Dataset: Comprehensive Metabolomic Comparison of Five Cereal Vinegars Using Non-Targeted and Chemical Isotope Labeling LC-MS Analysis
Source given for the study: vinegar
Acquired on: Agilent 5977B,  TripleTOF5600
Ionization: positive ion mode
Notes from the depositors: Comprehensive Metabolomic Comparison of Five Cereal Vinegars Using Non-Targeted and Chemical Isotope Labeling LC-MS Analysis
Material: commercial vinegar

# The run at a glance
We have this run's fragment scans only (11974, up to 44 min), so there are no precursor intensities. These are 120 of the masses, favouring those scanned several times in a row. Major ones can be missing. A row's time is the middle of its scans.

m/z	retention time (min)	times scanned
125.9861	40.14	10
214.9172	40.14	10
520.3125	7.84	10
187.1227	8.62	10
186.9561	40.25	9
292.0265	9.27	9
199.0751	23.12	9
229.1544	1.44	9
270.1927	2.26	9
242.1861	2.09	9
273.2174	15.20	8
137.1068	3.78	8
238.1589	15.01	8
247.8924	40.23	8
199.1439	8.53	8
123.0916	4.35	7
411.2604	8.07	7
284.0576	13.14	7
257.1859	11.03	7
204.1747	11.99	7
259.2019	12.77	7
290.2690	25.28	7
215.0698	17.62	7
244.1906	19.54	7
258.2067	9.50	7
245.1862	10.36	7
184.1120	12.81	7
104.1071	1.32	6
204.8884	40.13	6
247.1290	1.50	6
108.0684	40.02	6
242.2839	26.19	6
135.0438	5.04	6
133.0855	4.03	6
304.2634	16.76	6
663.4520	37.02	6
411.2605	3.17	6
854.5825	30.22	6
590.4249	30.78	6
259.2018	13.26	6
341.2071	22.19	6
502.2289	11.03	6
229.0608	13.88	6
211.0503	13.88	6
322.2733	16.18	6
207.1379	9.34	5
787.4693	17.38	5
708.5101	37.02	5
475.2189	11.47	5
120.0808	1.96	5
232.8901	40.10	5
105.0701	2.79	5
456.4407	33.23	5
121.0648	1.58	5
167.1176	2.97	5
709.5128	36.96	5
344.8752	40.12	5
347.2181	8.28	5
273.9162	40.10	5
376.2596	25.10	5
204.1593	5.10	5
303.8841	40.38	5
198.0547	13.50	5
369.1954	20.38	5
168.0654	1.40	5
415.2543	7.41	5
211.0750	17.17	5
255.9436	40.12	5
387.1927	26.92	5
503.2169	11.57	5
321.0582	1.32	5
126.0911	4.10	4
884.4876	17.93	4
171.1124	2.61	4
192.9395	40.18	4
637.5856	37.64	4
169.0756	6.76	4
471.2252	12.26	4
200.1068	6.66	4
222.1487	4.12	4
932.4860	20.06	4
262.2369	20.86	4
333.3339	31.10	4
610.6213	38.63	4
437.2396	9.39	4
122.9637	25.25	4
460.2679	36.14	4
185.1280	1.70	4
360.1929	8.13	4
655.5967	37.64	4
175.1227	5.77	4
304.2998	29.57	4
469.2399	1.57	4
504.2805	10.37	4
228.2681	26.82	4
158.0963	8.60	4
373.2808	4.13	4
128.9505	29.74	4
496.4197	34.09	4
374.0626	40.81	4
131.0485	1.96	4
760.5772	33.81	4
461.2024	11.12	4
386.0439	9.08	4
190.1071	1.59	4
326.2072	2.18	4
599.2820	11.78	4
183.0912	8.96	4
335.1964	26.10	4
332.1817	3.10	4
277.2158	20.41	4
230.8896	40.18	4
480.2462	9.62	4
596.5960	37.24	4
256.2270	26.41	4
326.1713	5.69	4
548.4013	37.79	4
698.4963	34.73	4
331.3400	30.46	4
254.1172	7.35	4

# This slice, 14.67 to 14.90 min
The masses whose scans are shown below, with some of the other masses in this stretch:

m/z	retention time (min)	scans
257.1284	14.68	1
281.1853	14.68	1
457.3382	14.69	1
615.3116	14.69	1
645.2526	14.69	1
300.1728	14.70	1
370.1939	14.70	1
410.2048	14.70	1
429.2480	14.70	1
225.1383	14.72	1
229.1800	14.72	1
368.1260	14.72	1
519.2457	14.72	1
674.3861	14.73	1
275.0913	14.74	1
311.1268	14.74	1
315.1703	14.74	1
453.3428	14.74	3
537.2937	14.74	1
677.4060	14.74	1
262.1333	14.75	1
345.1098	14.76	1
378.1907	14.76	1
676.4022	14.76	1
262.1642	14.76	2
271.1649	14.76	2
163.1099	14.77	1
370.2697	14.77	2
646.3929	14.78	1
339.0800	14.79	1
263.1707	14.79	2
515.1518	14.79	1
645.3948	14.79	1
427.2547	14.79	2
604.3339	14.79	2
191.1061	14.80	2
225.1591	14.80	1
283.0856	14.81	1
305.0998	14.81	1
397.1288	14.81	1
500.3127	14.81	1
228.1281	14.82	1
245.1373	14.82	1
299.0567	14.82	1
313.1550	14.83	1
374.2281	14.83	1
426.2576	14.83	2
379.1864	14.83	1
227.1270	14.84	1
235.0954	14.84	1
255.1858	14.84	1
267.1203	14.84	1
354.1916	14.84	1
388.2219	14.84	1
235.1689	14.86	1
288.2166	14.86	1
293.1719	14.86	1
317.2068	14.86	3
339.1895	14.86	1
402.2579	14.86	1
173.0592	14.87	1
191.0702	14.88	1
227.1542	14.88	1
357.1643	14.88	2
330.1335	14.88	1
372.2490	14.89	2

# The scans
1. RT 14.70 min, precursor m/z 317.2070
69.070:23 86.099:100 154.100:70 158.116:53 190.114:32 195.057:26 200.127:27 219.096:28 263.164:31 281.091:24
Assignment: Ion formula C15H29N2O5+; adduct and structure open. This scan alone may not settle the call.

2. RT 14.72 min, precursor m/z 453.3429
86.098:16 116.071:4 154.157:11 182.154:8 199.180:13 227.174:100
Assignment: Ion formula C24H45N4O4+; adduct and structure open.

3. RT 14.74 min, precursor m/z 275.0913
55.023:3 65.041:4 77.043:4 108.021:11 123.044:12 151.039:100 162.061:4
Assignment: Likely formula C15H14O5 ([M+H]+, ion C15H15O5+). Estimated probability 0.93.
Peaks:
- 108.021: C6H4O2+•
- 123.044: C7H7O2+
- 151.039: C8H7O3+
Ranked candidates for C15H14O5 [M+H]+:
- 2,2`-Dihydroxy-4,4`-dimethoxybenzophenone, COc1ccc(C(=O)c2ccc(OC)cc2O)c(O)c1 (18%)
- other (82%)

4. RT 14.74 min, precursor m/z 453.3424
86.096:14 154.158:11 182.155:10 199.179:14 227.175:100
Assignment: Ion formula C24H45N4O4+; adduct and structure open. Estimated probability 0.99. Likely class: Carboxylic acids and derivatives.
Peaks:
- 86.096: C5H12N+
- 154.158: C10H20N+
- 182.155: C11H20NO+
- 227.175: C12H23N2O2+

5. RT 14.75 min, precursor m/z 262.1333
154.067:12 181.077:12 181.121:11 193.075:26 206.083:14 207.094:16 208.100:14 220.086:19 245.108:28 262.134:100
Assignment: Likely formula C17H15N3 ([M+H]+, ion C17H16N3+). Estimated probability 0.94.
Peaks:
- 181.077: C12H9N2+
- 193.075: C13H9N2+
- 206.083: C14H10N2+•
- 208.100: C14H12N2+•
- 220.086: C14H10N3+
- 245.108: C17H13N2+
- 262.134: C17H16N3+ precursor

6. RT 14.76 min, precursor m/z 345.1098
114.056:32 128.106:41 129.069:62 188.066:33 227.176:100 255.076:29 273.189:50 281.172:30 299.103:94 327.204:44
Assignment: By mass alone: 114.056 C5H8NO2+.

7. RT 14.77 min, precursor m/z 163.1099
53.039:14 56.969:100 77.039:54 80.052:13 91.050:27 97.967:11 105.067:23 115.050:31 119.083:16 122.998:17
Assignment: By mass alone: 53.039 C4H5+.

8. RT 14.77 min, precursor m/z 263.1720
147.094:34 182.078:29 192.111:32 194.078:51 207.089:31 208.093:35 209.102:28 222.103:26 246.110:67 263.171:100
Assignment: Unassigned.

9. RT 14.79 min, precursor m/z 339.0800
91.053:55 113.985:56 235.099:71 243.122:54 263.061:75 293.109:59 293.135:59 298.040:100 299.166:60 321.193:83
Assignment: No annotation.

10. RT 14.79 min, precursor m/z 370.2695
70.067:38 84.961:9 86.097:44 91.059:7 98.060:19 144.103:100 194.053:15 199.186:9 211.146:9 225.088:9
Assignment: By mass alone: 144.103 C7H14NO2+, 86.097 C5H12N+. Possible markers: 86.097 (leucine or isoleucine immonium).

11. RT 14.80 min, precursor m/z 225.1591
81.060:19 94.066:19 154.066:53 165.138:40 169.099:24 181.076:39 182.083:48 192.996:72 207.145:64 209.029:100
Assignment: Best ion formula, uncertain: C12H21N2O2+. Much of the strong signal is not assigned to this ion.

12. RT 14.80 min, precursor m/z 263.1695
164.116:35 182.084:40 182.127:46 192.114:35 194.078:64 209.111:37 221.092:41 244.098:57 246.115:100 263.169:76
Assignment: No annotation.

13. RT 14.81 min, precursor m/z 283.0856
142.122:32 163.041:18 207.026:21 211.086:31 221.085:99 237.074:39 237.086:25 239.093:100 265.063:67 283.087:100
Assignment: Not annotated.

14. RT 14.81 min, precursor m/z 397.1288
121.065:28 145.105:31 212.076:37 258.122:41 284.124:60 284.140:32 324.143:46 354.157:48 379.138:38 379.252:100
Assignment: Not annotated.

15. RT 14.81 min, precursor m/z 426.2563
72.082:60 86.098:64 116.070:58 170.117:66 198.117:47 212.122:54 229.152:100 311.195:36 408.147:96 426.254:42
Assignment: By mass alone: 116.070 C5H10NO2+, 72.082 C4H10N+.

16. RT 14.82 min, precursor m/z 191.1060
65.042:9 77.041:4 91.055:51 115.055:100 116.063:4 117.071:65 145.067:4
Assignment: By mass alone: 115.055 C9H7+, 91.055 C7H7+. Possible markers: 91.055 (benzyl or tropylium).

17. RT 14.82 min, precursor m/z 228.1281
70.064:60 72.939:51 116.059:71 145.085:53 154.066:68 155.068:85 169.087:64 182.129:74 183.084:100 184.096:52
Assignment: No annotation.

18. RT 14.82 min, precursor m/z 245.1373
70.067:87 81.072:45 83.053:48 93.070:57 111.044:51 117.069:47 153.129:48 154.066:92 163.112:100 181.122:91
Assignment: Mass differences fit CH2O2 + H2O to 181.122. By mass alone: 93.070 C7H9+.

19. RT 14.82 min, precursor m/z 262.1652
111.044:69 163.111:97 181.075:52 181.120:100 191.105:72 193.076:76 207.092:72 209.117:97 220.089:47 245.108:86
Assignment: Unknown.

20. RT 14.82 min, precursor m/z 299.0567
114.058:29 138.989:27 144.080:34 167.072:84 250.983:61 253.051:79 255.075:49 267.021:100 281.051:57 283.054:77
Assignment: Mass differences fit CH2O2 to 253.051.

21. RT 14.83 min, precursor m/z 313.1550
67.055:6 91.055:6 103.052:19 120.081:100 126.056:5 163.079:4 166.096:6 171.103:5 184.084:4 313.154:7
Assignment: Phe-Phe, NC(Cc1ccccc1)C(=O)NC(Cc1ccccc1)C(=O)O or a close isomer (C18H20N2O3, [M+H]+). Estimated probability 0.90. Likely class: Carboxylic acids and derivatives.
Peaks:
- 67.055: C5H7+
- 91.055: C7H7+
- 120.081: C8H10N+
- 126.056: C6H8NO2+
- 171.103: C9H15O3+
- 313.154: C18H21N2O3+ precursor
Ranked candidates for C18H20N2O3 [M+H]+:
- Phe-Phe, NC(Cc1ccccc1)C(=O)NC(Cc1ccccc1)C(=O)O (46%)
- other (54%)

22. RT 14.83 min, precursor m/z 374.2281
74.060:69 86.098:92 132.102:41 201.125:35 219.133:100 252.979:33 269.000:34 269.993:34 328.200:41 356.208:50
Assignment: Best ion formula, uncertain: C17H32N3O6+.

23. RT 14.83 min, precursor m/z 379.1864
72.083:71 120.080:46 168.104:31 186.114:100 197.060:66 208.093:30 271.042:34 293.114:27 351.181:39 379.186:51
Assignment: Best ion formula, uncertain: C17H28N2NaO6+. Another ion of the same compound would help confirm this.

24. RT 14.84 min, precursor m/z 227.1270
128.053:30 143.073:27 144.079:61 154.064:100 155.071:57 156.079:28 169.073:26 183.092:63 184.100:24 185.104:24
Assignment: Best ion formula, uncertain: C12H19O4+.

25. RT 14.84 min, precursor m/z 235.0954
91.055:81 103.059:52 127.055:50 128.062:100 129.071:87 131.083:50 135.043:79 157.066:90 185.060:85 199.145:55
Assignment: Ranked ion formulas (unconfirmed): C11H14F3O2+ 0.66; C13H15O4+ 0.33. Assuming C11H14F3O2+: assigned ions: 157.066 C8H10FO2+, 135.043 C6H6F3+.

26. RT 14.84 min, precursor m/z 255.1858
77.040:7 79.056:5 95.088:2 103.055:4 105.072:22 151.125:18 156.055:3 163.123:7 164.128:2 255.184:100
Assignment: By mass alone: 163.123 C10H15N2+, 103.055 C8H7+, 77.040 C6H5+.

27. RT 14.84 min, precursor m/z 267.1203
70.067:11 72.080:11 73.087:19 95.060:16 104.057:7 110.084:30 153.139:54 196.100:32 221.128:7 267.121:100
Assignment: By mass alone: 72.080 C4H10N+.

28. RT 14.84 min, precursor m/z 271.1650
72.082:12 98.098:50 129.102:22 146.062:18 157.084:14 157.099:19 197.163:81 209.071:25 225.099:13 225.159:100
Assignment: By mass alone: 98.098 C6H12N+, 72.082 C4H10N+.

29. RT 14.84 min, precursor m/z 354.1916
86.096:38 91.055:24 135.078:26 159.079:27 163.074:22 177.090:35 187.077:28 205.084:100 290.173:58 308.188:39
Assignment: Mass differences fit CH2O2 to 308.188. By mass alone: 91.055 C7H7+, 86.096 C5H12N+. Possible markers: 91.055 (benzyl or tropylium), 86.096 (leucine or isoleucine immonium).

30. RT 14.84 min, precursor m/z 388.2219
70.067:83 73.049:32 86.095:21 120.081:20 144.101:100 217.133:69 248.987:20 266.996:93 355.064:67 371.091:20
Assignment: Likely formula C21H29N3O4 ([M+H]+, ion C21H30N3O4+). Much of the strong signal is not assigned to this ion.

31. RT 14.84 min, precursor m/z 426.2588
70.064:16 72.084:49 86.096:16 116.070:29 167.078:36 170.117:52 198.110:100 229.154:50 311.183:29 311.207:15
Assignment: By mass alone: 116.070 C5H10NO2+, 86.096 C5H12N+. Possible markers: 86.096 (leucine or isoleucine immonium). Ranked ion formulas (unconfirmed): C21H36N3O6+ 0.08.

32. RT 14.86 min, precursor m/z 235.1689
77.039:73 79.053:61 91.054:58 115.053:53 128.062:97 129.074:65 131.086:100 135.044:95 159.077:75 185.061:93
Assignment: Ion formula C15H23O2+; adduct and structure open. Much of the strong signal is not assigned to this ion.

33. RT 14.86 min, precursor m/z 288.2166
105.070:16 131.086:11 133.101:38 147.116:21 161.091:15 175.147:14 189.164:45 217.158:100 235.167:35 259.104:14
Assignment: Likely formula C15H26O4 ([M+NH4]+, ion C15H30NO4+). Estimated probability 0.95. Likely class: Prenol lipids.
Peaks:
- 105.070: C8H9+
- 131.086: C10H11+
- 133.101: C10H13+
- 189.164: C14H21+
- 217.158: C15H21O+

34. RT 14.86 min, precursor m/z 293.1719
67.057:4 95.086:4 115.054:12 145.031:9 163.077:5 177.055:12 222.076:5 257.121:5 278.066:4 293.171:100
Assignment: Comes out with scan 33, and together they fit one molecule, C15H26O4, as [M+NH4]+ there and [M+Na]+ here. That would make the ion C15H26NaO4+.

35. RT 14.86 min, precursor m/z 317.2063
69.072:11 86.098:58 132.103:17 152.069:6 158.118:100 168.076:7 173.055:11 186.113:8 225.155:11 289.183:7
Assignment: By mass alone: 173.055 C6H9N2O4+, 132.103 C6H14NO2+.

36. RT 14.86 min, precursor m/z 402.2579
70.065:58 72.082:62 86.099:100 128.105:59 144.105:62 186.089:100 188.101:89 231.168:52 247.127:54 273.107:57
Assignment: By mass alone: 72.082 C4H10N+, 70.065 C4H8N+. Possible markers: 70.065 (proline immonium).

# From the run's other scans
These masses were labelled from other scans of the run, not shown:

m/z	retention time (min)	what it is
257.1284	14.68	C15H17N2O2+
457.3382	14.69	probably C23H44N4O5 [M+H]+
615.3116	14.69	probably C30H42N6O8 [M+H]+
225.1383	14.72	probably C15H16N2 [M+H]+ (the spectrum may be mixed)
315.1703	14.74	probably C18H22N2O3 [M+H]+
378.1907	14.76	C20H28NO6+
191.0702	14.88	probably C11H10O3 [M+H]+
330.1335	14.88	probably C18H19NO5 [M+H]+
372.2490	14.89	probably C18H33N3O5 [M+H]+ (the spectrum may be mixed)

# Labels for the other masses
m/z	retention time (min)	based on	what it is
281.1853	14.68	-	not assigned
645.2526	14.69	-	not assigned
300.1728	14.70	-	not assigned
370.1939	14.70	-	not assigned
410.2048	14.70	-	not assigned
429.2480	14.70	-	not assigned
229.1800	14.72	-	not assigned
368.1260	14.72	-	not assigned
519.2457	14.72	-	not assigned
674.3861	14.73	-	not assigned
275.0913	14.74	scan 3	probably C15H14O5 [M+H]+
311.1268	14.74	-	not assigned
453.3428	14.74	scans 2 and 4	probably C24H45N4O4+
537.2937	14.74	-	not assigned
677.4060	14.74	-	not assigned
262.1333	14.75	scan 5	probably C17H15N3 [M+H]+
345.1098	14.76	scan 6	not assigned
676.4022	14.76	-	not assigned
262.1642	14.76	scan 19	not assigned
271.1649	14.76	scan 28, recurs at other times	not assigned (perhaps background, or a peak's tail)
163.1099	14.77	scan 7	not assigned
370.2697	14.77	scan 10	not assigned
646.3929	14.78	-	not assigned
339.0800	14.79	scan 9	not assigned
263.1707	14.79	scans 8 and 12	not assigned
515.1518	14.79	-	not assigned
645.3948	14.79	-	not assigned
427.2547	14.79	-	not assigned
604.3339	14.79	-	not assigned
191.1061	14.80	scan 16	not assigned
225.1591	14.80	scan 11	tentatively C12H21N2O2+ (the spectrum may be mixed)
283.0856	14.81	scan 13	not assigned
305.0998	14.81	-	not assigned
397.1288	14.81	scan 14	not assigned
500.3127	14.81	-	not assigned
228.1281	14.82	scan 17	not assigned
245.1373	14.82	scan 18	not assigned
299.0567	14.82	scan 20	not assigned
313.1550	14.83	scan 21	Phe-Phe or an isomer, C18H20N2O3 [M+H]+
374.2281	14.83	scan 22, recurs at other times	tentatively C17H32N3O6+ (perhaps background, or a peak's tail)
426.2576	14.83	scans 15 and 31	not assigned
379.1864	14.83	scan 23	tentatively C17H28N2NaO6+
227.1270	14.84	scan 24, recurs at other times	tentatively C12H19O4+ (perhaps background, or a peak's tail)
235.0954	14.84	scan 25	not assigned
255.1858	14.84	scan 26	not assigned
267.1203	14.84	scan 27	not assigned
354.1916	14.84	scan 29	not assigned
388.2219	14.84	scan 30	probably C21H29N3O4 [M+H]+ (the spectrum may be mixed)
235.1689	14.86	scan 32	probably C15H23O2+ (the spectrum may be mixed)
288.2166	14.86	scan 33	probably C15H26O4 [M+NH4]+
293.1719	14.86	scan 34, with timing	probably [M+Na]+ of the molecule that gives 288.2166 (C15H26O4)
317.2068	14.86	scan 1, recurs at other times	probably C15H29N2O5+ (perhaps background, or a peak's tail)
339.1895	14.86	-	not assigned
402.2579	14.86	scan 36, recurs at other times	not assigned (perhaps background, or a peak's tail)
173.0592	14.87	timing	probably [M+H-H2O]+ of the molecule that gives 191.0702 (C11H10O3)
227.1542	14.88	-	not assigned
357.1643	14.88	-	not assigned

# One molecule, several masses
- At 14.86 min, 2 masses probably come from one molecule, C15H26O4: 288.2166 [M+NH4]+ and 293.1719 [M+Na]+.
- At 14.88 min, 2 masses probably come from one molecule, C11H10O3: 191.0702 [M+H]+ and 173.0592 [M+H-H2O]+.